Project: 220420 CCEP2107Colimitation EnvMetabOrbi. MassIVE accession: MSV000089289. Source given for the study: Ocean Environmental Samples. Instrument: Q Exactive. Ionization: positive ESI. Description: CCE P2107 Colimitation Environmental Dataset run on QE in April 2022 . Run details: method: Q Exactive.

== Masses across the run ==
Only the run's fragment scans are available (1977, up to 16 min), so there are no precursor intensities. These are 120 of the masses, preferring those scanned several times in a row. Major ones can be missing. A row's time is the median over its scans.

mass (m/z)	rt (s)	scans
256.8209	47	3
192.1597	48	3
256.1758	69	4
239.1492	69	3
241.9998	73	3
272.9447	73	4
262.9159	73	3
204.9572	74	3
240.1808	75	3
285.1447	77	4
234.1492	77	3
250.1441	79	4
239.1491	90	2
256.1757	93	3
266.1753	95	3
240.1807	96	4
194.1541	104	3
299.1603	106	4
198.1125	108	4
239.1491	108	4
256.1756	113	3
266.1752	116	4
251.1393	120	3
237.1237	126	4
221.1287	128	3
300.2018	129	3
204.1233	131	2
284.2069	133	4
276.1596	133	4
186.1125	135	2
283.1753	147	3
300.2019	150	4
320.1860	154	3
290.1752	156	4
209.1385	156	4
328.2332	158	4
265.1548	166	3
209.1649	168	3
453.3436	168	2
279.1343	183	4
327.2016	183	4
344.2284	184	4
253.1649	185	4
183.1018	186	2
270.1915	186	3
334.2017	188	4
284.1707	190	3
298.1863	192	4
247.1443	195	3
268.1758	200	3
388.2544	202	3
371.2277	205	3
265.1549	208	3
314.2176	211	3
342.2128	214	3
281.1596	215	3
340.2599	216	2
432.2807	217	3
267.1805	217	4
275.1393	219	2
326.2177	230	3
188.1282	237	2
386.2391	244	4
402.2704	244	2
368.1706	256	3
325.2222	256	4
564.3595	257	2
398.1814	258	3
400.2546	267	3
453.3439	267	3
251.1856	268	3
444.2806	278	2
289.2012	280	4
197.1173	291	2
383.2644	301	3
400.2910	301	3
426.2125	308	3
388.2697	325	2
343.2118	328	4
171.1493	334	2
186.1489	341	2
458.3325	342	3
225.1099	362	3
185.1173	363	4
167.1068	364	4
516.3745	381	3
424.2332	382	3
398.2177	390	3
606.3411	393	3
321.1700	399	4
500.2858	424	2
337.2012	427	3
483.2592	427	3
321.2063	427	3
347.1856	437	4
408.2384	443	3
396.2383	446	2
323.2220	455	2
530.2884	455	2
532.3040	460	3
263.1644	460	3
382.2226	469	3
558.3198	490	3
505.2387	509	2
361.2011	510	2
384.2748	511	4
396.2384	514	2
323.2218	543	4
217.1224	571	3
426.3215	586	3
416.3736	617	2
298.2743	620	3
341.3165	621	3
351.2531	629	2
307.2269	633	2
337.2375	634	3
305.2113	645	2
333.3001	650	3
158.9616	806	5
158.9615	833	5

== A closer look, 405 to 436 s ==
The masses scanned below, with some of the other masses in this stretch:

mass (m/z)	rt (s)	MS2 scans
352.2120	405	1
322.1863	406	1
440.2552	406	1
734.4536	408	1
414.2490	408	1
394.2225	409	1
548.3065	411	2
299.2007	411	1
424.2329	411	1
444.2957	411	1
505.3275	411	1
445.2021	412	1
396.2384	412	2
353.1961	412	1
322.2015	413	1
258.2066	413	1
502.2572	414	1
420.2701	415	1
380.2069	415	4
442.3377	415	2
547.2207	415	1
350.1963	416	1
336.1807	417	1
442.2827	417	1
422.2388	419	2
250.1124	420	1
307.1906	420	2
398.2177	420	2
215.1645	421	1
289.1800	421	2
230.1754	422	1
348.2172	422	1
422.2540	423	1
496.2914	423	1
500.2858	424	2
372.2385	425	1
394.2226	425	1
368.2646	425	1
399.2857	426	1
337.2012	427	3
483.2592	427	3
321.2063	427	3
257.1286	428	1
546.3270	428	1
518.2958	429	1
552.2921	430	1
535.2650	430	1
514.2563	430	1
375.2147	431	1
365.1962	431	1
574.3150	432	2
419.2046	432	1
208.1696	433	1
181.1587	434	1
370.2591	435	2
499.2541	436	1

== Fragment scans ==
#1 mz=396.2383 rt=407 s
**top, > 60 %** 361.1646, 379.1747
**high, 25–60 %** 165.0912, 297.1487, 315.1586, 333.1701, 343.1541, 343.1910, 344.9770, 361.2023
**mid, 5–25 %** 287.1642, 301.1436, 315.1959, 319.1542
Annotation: Ion C21H34NO6+, likely [M+NH4]+ of C21H30O6; structure open.
Fragment ions:
  m/z 361.2023 C21H29O5+ (H2O + NH3 lost)
  m/z 343.1910 C21H27O4+ (2 H2O + NH3 lost)
  m/z 333.1701 C19H25O5+
  m/z 319.1542 C18H23O5+
  m/z 315.1959 C20H27O3+
  m/z 315.1586 C19H23O4+
  m/z 301.1436 C18H21O4+
  m/z 297.1487 C19H21O3+
  m/z 287.1642 C18H23O3+
  m/z 165.0912 C10H13O2+

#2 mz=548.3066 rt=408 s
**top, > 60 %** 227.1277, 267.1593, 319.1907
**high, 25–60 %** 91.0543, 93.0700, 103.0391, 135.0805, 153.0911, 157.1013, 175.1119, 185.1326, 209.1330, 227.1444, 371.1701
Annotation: Ion C26H46NO11+, likely [M+NH4]+ of C26H42O11; structure open.
Fragment ions:
  m/z 371.1701 C18H27O8+
  m/z 267.1593 C15H23O4+
  m/z 227.1277 C12H19O4+
  m/z 209.1330 C16H17+
  m/z 185.1326 C14H17+
  m/z 175.1119 C12H15O+
  m/z 157.1013 C12H13+
  m/z 153.0911 C9H13O2+
  m/z 135.0805 C9H11O+
  m/z 103.0391 C4H7O3+
  m/z 93.0700 C7H9+
  m/z 91.0543 C7H7+

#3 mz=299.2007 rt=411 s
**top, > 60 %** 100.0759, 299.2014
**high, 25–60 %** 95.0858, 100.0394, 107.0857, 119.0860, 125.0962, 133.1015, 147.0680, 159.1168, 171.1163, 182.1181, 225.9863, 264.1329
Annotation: The ion is C20H27O2+.
Fragment ions:
  m/z 299.2014 C20H27O2+ precursor
  m/z 171.1163 C13H15+
  m/z 159.1168 C12H15+
  m/z 133.1015 C10H13+
  m/z 125.0962 C8H13O+
  m/z 119.0860 C9H11+
  m/z 107.0857 C8H11+
  m/z 95.0858 C7H11+
Ranked candidates:
  Norethindrone, C#CC1(O)CCC2C3CCC4=CC(=O)CCC4C3CCC21C as [M+H]+ 0.09
  Gestronol, CC(=O)C1(O)CCC2C3CCC4=CC(=O)CCC4C3CCC21C as [M+H-H2O]+ 0.06
  CCC12CCC3C(C=CC4=CC(=O)CCC43C)C1CCC2=O as [M+H]+ 0.06
  C=CC1CC2=CC(=O)CCC2C2CCC3(C)C(=CCC3O)C12 as [M+H]+ 0.05
  other 0.74

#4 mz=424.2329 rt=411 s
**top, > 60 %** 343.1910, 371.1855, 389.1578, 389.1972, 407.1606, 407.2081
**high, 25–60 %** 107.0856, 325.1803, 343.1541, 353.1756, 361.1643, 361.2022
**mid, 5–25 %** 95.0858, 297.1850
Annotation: Ion C22H34NO7+, likely [M+NH4]+ of C22H30O7; structure open.
Fragment ions:
  m/z 407.2081 C22H31O7+ (NH3 lost)
  m/z 389.1972 C22H29O6+ (H2O + NH3 lost)
  m/z 371.1855 C22H27O5+ (2 H2O + NH3 lost)
  m/z 361.2022 C21H29O5+ (CH5NO2 lost)
  m/z 361.1643 C20H25O6+
  m/z 353.1756 C22H25O4+
  m/z 343.1910 C21H27O4+
  m/z 343.1541 C20H23O5+
  m/z 325.1803 C21H25O3+
  m/z 297.1850 C20H25O2+
  m/z 107.0856 C8H11+
  m/z 95.0858 C7H11+

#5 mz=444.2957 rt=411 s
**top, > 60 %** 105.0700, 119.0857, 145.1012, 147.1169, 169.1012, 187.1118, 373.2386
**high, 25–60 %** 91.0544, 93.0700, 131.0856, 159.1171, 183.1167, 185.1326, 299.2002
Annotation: Ion C23H42NO7+, likely [M+NH4]+ of C23H38O7; structure open.
Fragment ions:
  m/z 373.2386 C23H33O4+
  m/z 299.2002 C20H27O2+
  m/z 187.1118 C13H15O+
  m/z 185.1326 C14H17+
  m/z 183.1167 C14H15+
  m/z 169.1012 C13H13+
  m/z 159.1171 C12H15+
  m/z 147.1169 C11H15+
  m/z 145.1012 C11H13+
  m/z 131.0856 C10H11+
  m/z 119.0857 C9H11+
  m/z 105.0700 C8H9+
  m/z 93.0700 C7H9+
  m/z 91.0544 C7H7+

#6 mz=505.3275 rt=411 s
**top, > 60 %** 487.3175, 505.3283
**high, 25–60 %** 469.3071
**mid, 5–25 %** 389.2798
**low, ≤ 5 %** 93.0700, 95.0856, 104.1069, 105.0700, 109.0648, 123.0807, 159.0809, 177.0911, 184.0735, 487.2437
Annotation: The ion is C28H45N2O6+.
Fragment ions:
  m/z 505.3283 C28H45N2O6+ precursor
  m/z 487.3175 C28H43N2O5+ (H2O lost)
  m/z 469.3071 C28H41N2O4+ (2 H2O lost)
  m/z 389.2798 C23H37N2O3+
  m/z 177.0911 C11H13O2+
  m/z 159.0809 C11H11O+
  m/z 123.0807 C8H11O+
  m/z 109.0648 C7H9O+
  m/z 104.1069 C5H14NO+
  m/z 95.0856 C7H11+
  m/z 93.0700 C7H9+

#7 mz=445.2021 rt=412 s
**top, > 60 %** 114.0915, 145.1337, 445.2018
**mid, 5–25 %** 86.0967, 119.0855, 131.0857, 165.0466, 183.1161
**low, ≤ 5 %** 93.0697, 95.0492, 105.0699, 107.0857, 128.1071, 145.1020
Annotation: By mass alone: 145.1337 C7H17N2O+, 131.0857 C10H11+, 119.0855 C9H11+, 114.0915 C6H12NO+, 107.0857 C8H11+, 105.0699 C8H9+, 93.0697 C7H9+, 86.0967 C5H12N+. Commonly read as 86.0967 (leucine or isoleucine immonium), though other structures fit.

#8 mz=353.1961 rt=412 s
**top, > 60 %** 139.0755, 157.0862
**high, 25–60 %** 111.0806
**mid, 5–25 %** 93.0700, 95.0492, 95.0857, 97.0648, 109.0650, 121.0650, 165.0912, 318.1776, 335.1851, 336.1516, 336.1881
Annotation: Ion C19H29O6+, likely [M+H]+ of C19H28O6; structure open.
Fragment ions:
  m/z 335.1851 C19H27O5+ (H2O lost)
  m/z 165.0912 C10H13O2+
  m/z 157.0862 C8H13O3+
  m/z 139.0755 C8H11O2+
  m/z 121.0650 C8H9O+
  m/z 111.0806 C7H11O+
  m/z 109.0650 C7H9O+
  m/z 97.0648 C6H9O+
  m/z 95.0857 C7H11+
  m/z 95.0492 C6H7O+
  m/z 93.0700 C7H9+

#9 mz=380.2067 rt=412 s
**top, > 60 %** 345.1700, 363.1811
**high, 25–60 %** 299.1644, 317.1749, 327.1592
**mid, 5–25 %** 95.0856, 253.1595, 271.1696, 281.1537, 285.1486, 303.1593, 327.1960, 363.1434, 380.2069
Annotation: Ion C20H30NO6+, likely [M+NH4]+ of C20H26O6; structure open.
Fragment ions:
  m/z 380.2069 C20H30NO6+ precursor
  m/z 363.1811 C20H27O6+ (NH3 lost)
  m/z 345.1700 C20H25O5+ (H2O + NH3 lost)
  m/z 327.1592 C20H23O4+ (2 H2O + NH3 lost)
  m/z 317.1749 C19H25O4+ (CH5NO2 lost)
  m/z 303.1593 C18H23O4+ (C2H7NO2 lost)
  m/z 299.1644 C19H23O3+
  m/z 285.1486 C18H21O3+
  m/z 281.1537 C19H21O2+
  m/z 271.1696 C18H23O2+
  m/z 253.1595 C18H21O+
  m/z 95.0856 C7H11+

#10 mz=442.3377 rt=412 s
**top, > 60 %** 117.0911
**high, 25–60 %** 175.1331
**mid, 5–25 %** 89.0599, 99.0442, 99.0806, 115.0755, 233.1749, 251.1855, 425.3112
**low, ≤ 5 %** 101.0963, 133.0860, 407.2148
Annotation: [M+NH4]+ of C21H44O8, probably PPG (7), CC(O)COC(C)COC(C)COC(C)COC(C)COC(C)COC(C)CO. Likely class: Organooxygen compounds.
Fragment ions:
  m/z 425.3112 C21H45O8+ (NH3 lost)
  m/z 251.1855 C12H27O5+
  m/z 233.1749 C12H25O4+
  m/z 175.1331 C9H19O3+
  m/z 117.0911 C6H13O2+
  m/z 115.0755 C6H11O2+
  m/z 99.0806 C6H11O+
  m/z 99.0442 C5H7O2+
  m/z 89.0599 C4H9O2+
Ranked candidates for C21H44O8 [M+NH4]+:
  PPG (7), CC(O)COC(C)COC(C)COC(C)COC(C)COC(C)COC(C)CO 0.74
  CC(O)COCC(C)OCC(C)OCC(C)OCC(C)OCC(C)OCC(C)O 0.04
  other 0.22

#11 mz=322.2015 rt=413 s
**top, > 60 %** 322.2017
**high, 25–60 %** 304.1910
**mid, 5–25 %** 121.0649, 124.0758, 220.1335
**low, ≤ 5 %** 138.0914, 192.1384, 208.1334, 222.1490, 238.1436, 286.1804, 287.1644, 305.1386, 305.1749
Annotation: The ion is C18H28NO4+.
Fragment ions:
  m/z 322.2017 C18H28NO4+ precursor
  m/z 305.1749 C18H25O4+ (NH3 lost)
  m/z 304.1910 C18H26NO3+ (H2O lost)
  m/z 287.1644 C18H23O3+ (H2O + NH3 lost)
  m/z 286.1804 C18H24NO2+ (2 H2O lost)
  m/z 238.1436 C13H20NO3+ (C5H8O lost)
  m/z 222.1490 C13H20NO2+
  m/z 220.1335 C13H18NO2+
  m/z 208.1334 C12H18NO2+
  m/z 192.1384 C12H18NO+
  m/z 138.0914 C8H12NO+
  m/z 124.0758 C7H10NO+
  m/z 121.0649 C8H9O+

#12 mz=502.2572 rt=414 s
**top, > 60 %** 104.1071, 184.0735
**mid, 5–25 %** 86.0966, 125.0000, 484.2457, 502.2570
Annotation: Ion C24H41NO8P+, likely [M+H]+ of C24H40NO8P; structure open. Likely class: Glycerophospholipids.
Fragment ions:
  m/z 502.2570 C24H41NO8P+ precursor
  m/z 484.2457 C24H39NO7P+ (H2O lost)
  m/z 184.0735 C5H15NO4P+
  m/z 125.0000 C2H6O4P+
  m/z 104.1071 C5H14NO+
  m/z 86.0966 C5H12N+

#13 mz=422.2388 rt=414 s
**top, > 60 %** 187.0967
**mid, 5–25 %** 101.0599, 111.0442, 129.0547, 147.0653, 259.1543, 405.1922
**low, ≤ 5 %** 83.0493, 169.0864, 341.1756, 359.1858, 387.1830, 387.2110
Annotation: Ion C19H36NO9+, likely [M+NH4]+ of C19H32O9; structure open.
Fragment ions:
  m/z 259.1543 C13H23O5+
  m/z 187.0967 C9H15O4+
  m/z 147.0653 C6H11O4+
  m/z 129.0547 C6H9O3+
  m/z 111.0442 C6H7O2+
  m/z 101.0599 C5H9O2+
  m/z 83.0493 C5H7O+

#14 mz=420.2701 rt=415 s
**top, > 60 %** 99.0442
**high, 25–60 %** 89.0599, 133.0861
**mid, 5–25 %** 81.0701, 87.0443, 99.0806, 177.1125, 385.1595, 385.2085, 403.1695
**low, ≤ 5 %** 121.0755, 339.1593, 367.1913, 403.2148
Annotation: By mass alone: 133.0861 C6H13O3+, 99.0806 C6H11O+, 99.0442 C5H7O2+, 89.0599 C4H9O2+, 87.0443 C4H7O2+, 81.0701 C6H9+. Commonly read as 133.0861 (polyethylene glycol unit), 89.0599 (polyethylene glycol unit), though other structures fit.

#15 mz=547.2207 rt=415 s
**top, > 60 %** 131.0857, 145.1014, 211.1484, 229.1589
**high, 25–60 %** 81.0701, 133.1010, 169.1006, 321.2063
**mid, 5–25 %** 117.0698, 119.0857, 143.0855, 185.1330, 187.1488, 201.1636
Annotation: Tentatively the lipid SQMG 16:5 (C25H38O11S, [M+H]+).
Fragment ions:
  m/z 321.2063 C19H29O4+
  m/z 229.1589 C16H21O+
  m/z 211.1484 C16H19+
  m/z 201.1636 C15H21+
  m/z 187.1488 C14H19+
  m/z 185.1330 C14H17+
  m/z 169.1006 C13H13+
  m/z 145.1014 C11H13+
  m/z 143.0855 C11H11+
  m/z 133.1010 C10H13+
  m/z 131.0857 C10H11+
  m/z 119.0857 C9H11+
  m/z 117.0698 C9H9+
  m/z 81.0701 C6H9+

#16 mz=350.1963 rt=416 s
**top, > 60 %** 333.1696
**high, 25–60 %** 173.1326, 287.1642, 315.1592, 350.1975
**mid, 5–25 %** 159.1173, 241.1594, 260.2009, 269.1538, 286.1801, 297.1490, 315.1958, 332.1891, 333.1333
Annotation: The ion is C19H28NO5+.
Fragment ions:
  m/z 350.1975 C19H28NO5+ precursor
  m/z 333.1696 C19H25O5+ (NH3 lost)
  m/z 315.1592 C19H23O4+ (H2O + NH3 lost)
  m/z 297.1490 C19H21O3+ (2 H2O + NH3 lost)
  m/z 287.1642 C18H23O3+ (CH5NO2 lost)
  m/z 286.1801 C18H24NO2+ (CH2O2 + H2O lost)
  m/z 269.1538 C18H21O2+
  m/z 260.2009 C17H26NO+ (C2H2O4 lost)
  m/z 241.1594 C17H21O+
  m/z 173.1326 C13H17+
  m/z 159.1173 C12H15+

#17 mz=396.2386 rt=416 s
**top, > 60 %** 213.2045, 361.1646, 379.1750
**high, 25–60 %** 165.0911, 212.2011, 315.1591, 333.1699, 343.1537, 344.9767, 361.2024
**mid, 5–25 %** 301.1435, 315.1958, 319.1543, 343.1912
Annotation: The ion is C21H34NO6+.

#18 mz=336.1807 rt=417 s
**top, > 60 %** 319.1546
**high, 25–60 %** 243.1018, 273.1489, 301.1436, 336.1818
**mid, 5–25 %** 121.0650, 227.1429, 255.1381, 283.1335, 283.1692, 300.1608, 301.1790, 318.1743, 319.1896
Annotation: Ion C18H26NO5+, likely [M+NH4]+ of C18H22O5; structure open.
Fragment ions:
  m/z 336.1818 C18H26NO5+ precursor
  m/z 319.1546 C18H23O5+ (NH3 lost)
  m/z 301.1436 C18H21O4+ (H2O + NH3 lost)
  m/z 283.1335 C18H19O3+ (2 H2O + NH3 lost)
  m/z 273.1489 C17H21O3+ (CH5NO2 lost)
  m/z 255.1381 C17H19O2+
  m/z 243.1018 C15H15O3+
  m/z 227.1429 C16H19O+
  m/z 121.0650 C8H9O+

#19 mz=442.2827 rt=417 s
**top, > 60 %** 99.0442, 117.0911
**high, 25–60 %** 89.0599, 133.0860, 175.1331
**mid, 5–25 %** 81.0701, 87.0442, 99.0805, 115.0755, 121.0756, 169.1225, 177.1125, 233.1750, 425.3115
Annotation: By mass alone: 169.1225 C10H17O2+, 133.0860 C6H13O3+, 117.0911 C6H13O2+, 115.0755 C6H11O2+, 99.0805 C6H11O+, 99.0442 C5H7O2+, 89.0599 C4H9O2+, 87.0442 C4H7O2+, 81.0701 C6H9+. Commonly read as 133.0860 (polyethylene glycol unit), 89.0599 (polyethylene glycol unit), though other structures fit. Ranked ion formulas (unconfirmed): C20H44NO7S+, score 0.10.

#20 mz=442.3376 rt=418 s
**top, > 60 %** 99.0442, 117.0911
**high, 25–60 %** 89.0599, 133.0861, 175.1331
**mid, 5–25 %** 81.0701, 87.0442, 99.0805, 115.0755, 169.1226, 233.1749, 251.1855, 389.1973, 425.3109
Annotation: [M+NH4]+ of C21H44O8; a weak lead is PPG (7), CC(O)COC(C)COC(C)COC(C)COC(C)COC(C)COC(C)CO or something close to it.
Fragment ions:
  m/z 425.3109 C21H45O8+ (NH3 lost)
  m/z 251.1855 C12H27O5+
  m/z 233.1749 C12H25O4+
  m/z 175.1331 C9H19O3+
  m/z 169.1226 C10H17O2+
  m/z 133.0861 C6H13O3+
  m/z 117.0911 C6H13O2+
  m/z 115.0755 C6H11O2+
  m/z 99.0805 C6H11O+
  m/z 99.0442 C5H7O2+
  m/z 89.0599 C4H9O2+
  m/z 87.0442 C4H7O2+
  m/z 81.0701 C6H9+

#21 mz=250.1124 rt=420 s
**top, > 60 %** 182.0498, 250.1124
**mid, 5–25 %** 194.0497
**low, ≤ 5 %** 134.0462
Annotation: [M+H]+ of C11H15N5S; best candidate, uncertain: N-(3-methylbut-2-enyl)-2-methylsulfanyl-7H-purin-6-amine, CSc1nc(NCC=C(C)C)c2[nH]cnc2n1.
Fragment ions:
  m/z 250.1124 C11H16N5S+ precursor
  m/z 194.0497 C7H8N5S+ (C4H8 lost)
  m/z 182.0498 C6H8N5S+ (C5H8 lost)
Ranked candidates for C11H15N5S [M+H]+:
  N-(3-methylbut-2-enyl)-2-methylsulfanyl-7H-purin-6-amine, CSc1nc(NCC=C(C)C)c2[nH]cnc2n1 0.61
  other 0.39

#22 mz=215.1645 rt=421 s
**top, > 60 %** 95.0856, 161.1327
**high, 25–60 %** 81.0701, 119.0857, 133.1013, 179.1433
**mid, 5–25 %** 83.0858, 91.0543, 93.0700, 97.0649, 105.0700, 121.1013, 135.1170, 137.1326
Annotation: Ion C12H23O3+, likely [M+H]+ of C12H22O3; structure open.
Fragment ions:
  m/z 179.1433 C12H19O+ (2 H2O lost)
  m/z 161.1327 C12H17+ (3 H2O lost)
  m/z 137.1326 C10H17+ (C2H6O3 lost)
  m/z 135.1170 C10H15+
  m/z 133.1013 C10H13+
  m/z 121.1013 C9H13+
  m/z 119.0857 C9H11+
  m/z 105.0700 C8H9+
  m/z 97.0649 C6H9O+
  m/z 95.0856 C7H11+
  m/z 93.0700 C7H9+
  m/z 91.0543 C7H7+
  m/z 83.0858 C6H11+
  m/z 81.0701 C6H9+

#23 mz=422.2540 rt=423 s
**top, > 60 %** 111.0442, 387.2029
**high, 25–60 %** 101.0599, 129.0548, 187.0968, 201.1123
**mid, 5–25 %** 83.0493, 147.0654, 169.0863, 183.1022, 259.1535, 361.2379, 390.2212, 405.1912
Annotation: By mass alone: 169.0863 C9H13O3+, 147.0654 C6H11O4+, 129.0548 C6H9O3+, 111.0442 C6H7O2+, 101.0599 C5H9O2+, 83.0493 C5H7O+.

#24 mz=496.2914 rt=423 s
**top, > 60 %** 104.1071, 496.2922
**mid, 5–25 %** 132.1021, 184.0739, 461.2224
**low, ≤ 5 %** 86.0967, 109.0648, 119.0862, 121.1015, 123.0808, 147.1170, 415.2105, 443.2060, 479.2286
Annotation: Ranked ion formulas (unconfirmed): C26H42NO8+, score 0.53. If C26H42NO8+: assigned product ions: 132.1021 C6H14NO2+, 104.1071 C5H14NO+, 86.0967 C5H12N+.

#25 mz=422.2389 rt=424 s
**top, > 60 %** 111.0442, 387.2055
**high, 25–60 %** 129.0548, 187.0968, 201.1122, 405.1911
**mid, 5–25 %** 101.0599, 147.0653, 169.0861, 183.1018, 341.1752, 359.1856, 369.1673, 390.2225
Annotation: Ion C19H36NO9+, likely [M+NH4]+ of C19H32O9; structure open.
Fragment ions:
  m/z 201.1122 C10H17O4+
  m/z 187.0968 C9H15O4+
  m/z 183.1018 C10H15O3+
  m/z 169.0861 C9H13O3+
  m/z 147.0653 C6H11O4+
  m/z 129.0548 C6H9O3+
  m/z 111.0442 C6H7O2+
  m/z 101.0599 C5H9O2+

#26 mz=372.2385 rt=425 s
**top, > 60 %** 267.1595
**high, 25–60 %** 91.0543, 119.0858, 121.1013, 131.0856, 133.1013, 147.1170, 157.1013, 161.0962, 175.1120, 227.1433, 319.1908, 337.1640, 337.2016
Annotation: Ion C19H34NO6+, likely [M+NH4]+ of C19H30O6; structure open.
Fragment ions:
  m/z 337.2016 C19H29O5+ (H2O + NH3 lost)
  m/z 319.1908 C19H27O4+ (2 H2O + NH3 lost)
  m/z 267.1595 C15H23O4+
  m/z 227.1433 C16H19O+
  m/z 175.1120 C12H15O+
  m/z 161.0962 C11H13O+
  m/z 157.1013 C12H13+
  m/z 147.1170 C11H15+
  m/z 133.1013 C10H13+
  m/z 131.0856 C10H11+
  m/z 121.1013 C9H13+
  m/z 119.0858 C9H11+
  m/z 91.0543 C7H7+

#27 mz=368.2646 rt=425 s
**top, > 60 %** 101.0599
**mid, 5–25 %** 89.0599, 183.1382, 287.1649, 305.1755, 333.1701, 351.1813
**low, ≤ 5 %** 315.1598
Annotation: Ion C17H38NO7+, likely [M+NH4]+ of C17H34O7; structure open.
Fragment ions:
  m/z 183.1382 C11H19O2+
  m/z 101.0599 C5H9O2+
  m/z 89.0599 C4H9O2+

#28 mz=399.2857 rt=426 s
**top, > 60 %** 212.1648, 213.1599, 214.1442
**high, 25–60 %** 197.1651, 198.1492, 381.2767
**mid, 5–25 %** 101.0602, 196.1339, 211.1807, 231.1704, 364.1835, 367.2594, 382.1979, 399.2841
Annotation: Ion C21H39N2O5+, likely [M+H]+ of C21H38N2O5; structure open.
Fragment ions:
  m/z 399.2841 C21H39N2O5+ precursor
  m/z 367.2594 C20H35N2O4+ (CH4O lost)
  m/z 231.1704 C11H23N2O3+
  m/z 214.1442 C11H20NO3+
  m/z 213.1599 C11H21N2O2+
  m/z 212.1648 C12H22NO2+
  m/z 211.1807 C12H23N2O+
  m/z 198.1492 C11H20NO2+
  m/z 197.1651 C11H21N2O+
  m/z 196.1339 C11H18NO2+
  m/z 101.0602 C5H9O2+

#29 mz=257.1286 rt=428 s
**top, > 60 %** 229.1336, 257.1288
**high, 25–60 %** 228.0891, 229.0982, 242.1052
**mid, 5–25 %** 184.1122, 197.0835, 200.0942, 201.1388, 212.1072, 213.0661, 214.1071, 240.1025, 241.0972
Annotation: The ion is C15H17N2O2+.
Fragment ions:
  m/z 257.1288 C15H17N2O2+ precursor
  m/z 242.1052 C14H14N2O2+•
  m/z 241.0972 C14H13N2O2+ (CH4 lost)
  m/z 240.1025 C15H14NO2+ (NH3 lost)
  m/z 229.1336 C14H17N2O+ (CO lost)
  m/z 229.0982 C13H13N2O2+ (C2H4 lost)
  m/z 228.0891 C13H12N2O2+•
  m/z 213.0661 C12H9N2O2+ (C3H8 lost)
  m/z 212.1072 C14H14NO+ (CH3NO lost)
  m/z 201.1388 C13H17N2+ (C2O2 lost)
  m/z 200.0942 C12H12N2O+•
  m/z 184.1122 C13H14N+ (C2H3NO2 lost)

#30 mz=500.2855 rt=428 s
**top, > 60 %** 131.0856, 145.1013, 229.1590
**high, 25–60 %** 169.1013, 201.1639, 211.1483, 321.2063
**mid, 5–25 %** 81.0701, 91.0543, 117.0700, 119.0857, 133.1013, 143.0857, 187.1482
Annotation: Ion C25H42NO9+, likely [M+NH4]+ of C25H38O9; structure open.
Fragment ions:
  m/z 321.2063 C19H29O4+
  m/z 229.1590 C16H21O+
  m/z 211.1483 C16H19+
  m/z 201.1639 C15H21+
  m/z 187.1482 C14H19+
  m/z 169.1013 C13H13+
  m/z 145.1013 C11H13+
  m/z 143.0857 C11H11+
  m/z 133.1013 C10H13+
  m/z 131.0856 C10H11+
  m/z 119.0857 C9H11+
  m/z 117.0700 C9H9+
  m/z 91.0543 C7H7+
  m/z 81.0701 C6H9+

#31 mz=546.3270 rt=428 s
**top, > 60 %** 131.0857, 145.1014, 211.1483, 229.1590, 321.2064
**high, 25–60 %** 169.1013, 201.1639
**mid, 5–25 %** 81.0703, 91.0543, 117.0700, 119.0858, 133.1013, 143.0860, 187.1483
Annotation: Best ion formula, uncertain: C27H48NO10+. This ion alone may not settle the call.
Fragment ions:
  m/z 321.2064 C19H29O4+
  m/z 229.1590 C16H21O+
  m/z 211.1483 C16H19+
  m/z 201.1639 C15H21+
  m/z 187.1483 C14H19+
  m/z 169.1013 C13H13+
  m/z 145.1014 C11H13+
  m/z 143.0860 C11H11+
  m/z 133.1013 C10H13+
  m/z 131.0857 C10H11+
  m/z 119.0858 C9H11+
  m/z 117.0700 C9H9+
  m/z 91.0543 C7H7+
  m/z 81.0703 C6H9+

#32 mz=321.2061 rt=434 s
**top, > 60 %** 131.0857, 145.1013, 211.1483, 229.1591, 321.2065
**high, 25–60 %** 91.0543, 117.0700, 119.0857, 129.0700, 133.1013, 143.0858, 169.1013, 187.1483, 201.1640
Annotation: The ion is C19H29O4+.
Fragment ions:
  m/z 321.2065 C19H29O4+ precursor
  m/z 229.1591 C16H21O+ (C3H8O3 lost)
  m/z 211.1483 C16H19+
  m/z 201.1640 C15H21+
  m/z 187.1483 C14H19+
  m/z 169.1013 C13H13+
  m/z 145.1013 C11H13+
  m/z 143.0858 C11H11+
  m/z 133.1013 C10H13+
  m/z 131.0857 C10H11+
  m/z 129.0700 C10H9+
  m/z 119.0857 C9H11+
  m/z 117.0700 C9H9+
  m/z 91.0543 C7H7+

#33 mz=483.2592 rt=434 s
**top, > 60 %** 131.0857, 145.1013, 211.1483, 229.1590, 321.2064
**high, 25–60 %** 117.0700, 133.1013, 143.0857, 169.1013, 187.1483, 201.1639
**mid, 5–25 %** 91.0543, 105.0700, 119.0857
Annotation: Appears at about the same time as scan 30, and the two masses fit one molecule, C25H38O9, as [M+NH4]+ there and [M+H]+ here. That would make the ion C25H39O9+.
Fragment ions:
  m/z 321.2064 C19H29O4+
  m/z 229.1590 C16H21O+
  m/z 211.1483 C16H19+
  m/z 201.1639 C15H21+
  m/z 187.1483 C14H19+
  m/z 169.1013 C13H13+
  m/z 145.1013 C11H13+
  m/z 143.0857 C11H11+
  m/z 133.1013 C10H13+
  m/z 131.0857 C10H11+
  m/z 119.0857 C9H11+
  m/z 117.0700 C9H9+
  m/z 105.0700 C8H9+
  m/z 91.0543 C7H7+

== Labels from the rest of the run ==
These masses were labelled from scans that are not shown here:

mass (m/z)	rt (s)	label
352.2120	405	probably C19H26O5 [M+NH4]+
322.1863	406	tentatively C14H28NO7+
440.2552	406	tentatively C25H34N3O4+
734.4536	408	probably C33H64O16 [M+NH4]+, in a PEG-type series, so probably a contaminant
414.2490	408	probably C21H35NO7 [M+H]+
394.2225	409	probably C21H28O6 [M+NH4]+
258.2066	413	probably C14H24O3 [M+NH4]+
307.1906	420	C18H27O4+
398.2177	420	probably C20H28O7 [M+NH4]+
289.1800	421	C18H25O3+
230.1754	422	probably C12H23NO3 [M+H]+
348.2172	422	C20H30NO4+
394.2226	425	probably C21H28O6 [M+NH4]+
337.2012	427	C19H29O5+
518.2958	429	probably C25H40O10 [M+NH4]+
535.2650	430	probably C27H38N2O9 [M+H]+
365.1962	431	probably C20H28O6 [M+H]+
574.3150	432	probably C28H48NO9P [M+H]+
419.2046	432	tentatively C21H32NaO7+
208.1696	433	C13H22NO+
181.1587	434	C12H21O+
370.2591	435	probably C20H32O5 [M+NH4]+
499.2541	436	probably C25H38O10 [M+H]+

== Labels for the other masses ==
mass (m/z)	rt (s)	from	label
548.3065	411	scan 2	probably C26H42O11 [M+NH4]+
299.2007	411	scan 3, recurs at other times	C20H27O2+ (perhaps background, or a peak's tail)
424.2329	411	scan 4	probably C22H30O7 [M+NH4]+
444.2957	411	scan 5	probably C23H38O7 [M+NH4]+
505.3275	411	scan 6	C28H45N2O6+
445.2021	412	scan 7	unknown
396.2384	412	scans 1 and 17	probably C21H30O6 [M+NH4]+
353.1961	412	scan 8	probably C19H28O6 [M+H]+
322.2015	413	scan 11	C18H28NO4+
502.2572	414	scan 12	probably C24H40NO8P [M+H]+
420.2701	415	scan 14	unknown
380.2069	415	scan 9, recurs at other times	probably C20H26O6 [M+NH4]+ (perhaps background, or a peak's tail)
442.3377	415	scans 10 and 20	likely PPG (7), C21H44O8 [M+NH4]+, usually a lab contaminant
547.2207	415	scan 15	tentatively SQMG 16:5, C25H38O11S [M+H]+
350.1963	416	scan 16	C19H28NO5+
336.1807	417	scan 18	probably C18H22O5 [M+NH4]+
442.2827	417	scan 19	unknown
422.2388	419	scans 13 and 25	probably C19H32O9 [M+NH4]+
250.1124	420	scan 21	tentatively N-(3-methylbut-2-enyl)-2-methylsulfanyl-7H-purin-6-amine, C11H15N5S [M+H]+
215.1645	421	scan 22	probably C12H22O3 [M+H]+
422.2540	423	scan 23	unknown
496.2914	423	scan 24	unknown
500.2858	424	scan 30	probably C25H38O9 [M+NH4]+
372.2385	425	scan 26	probably C19H30O6 [M+NH4]+
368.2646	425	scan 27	probably C17H34O7 [M+NH4]+
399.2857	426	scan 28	probably C21H38N2O5 [M+H]+
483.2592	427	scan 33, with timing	probably [M+H]+ of the molecule that gives 500.2858 (C25H38O9)
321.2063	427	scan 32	C19H29O4+
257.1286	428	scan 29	C15H17N2O2+
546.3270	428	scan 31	tentatively C27H48NO10+
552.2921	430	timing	probably [M+NH4]+ of the molecule that gives 535.2650 (C27H38N2O9)
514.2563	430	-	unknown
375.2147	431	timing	probably [M+Na]+ of the molecule that gives 370.2591 (C20H32O5)

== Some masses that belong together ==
- At 424 s, 2 masses probably come from one molecule, C25H38O9: 500.2858 [M+NH4]+ and 483.2592 [M+H]+.
- At 430 s, 2 masses probably come from one molecule, C27H38N2O9: 535.2650 [M+H]+ and 552.2921 [M+NH4]+.
- At 435 s, 2 masses probably come from one molecule, C20H32O5: 370.2591 [M+NH4]+ and 375.2147 [M+Na]+.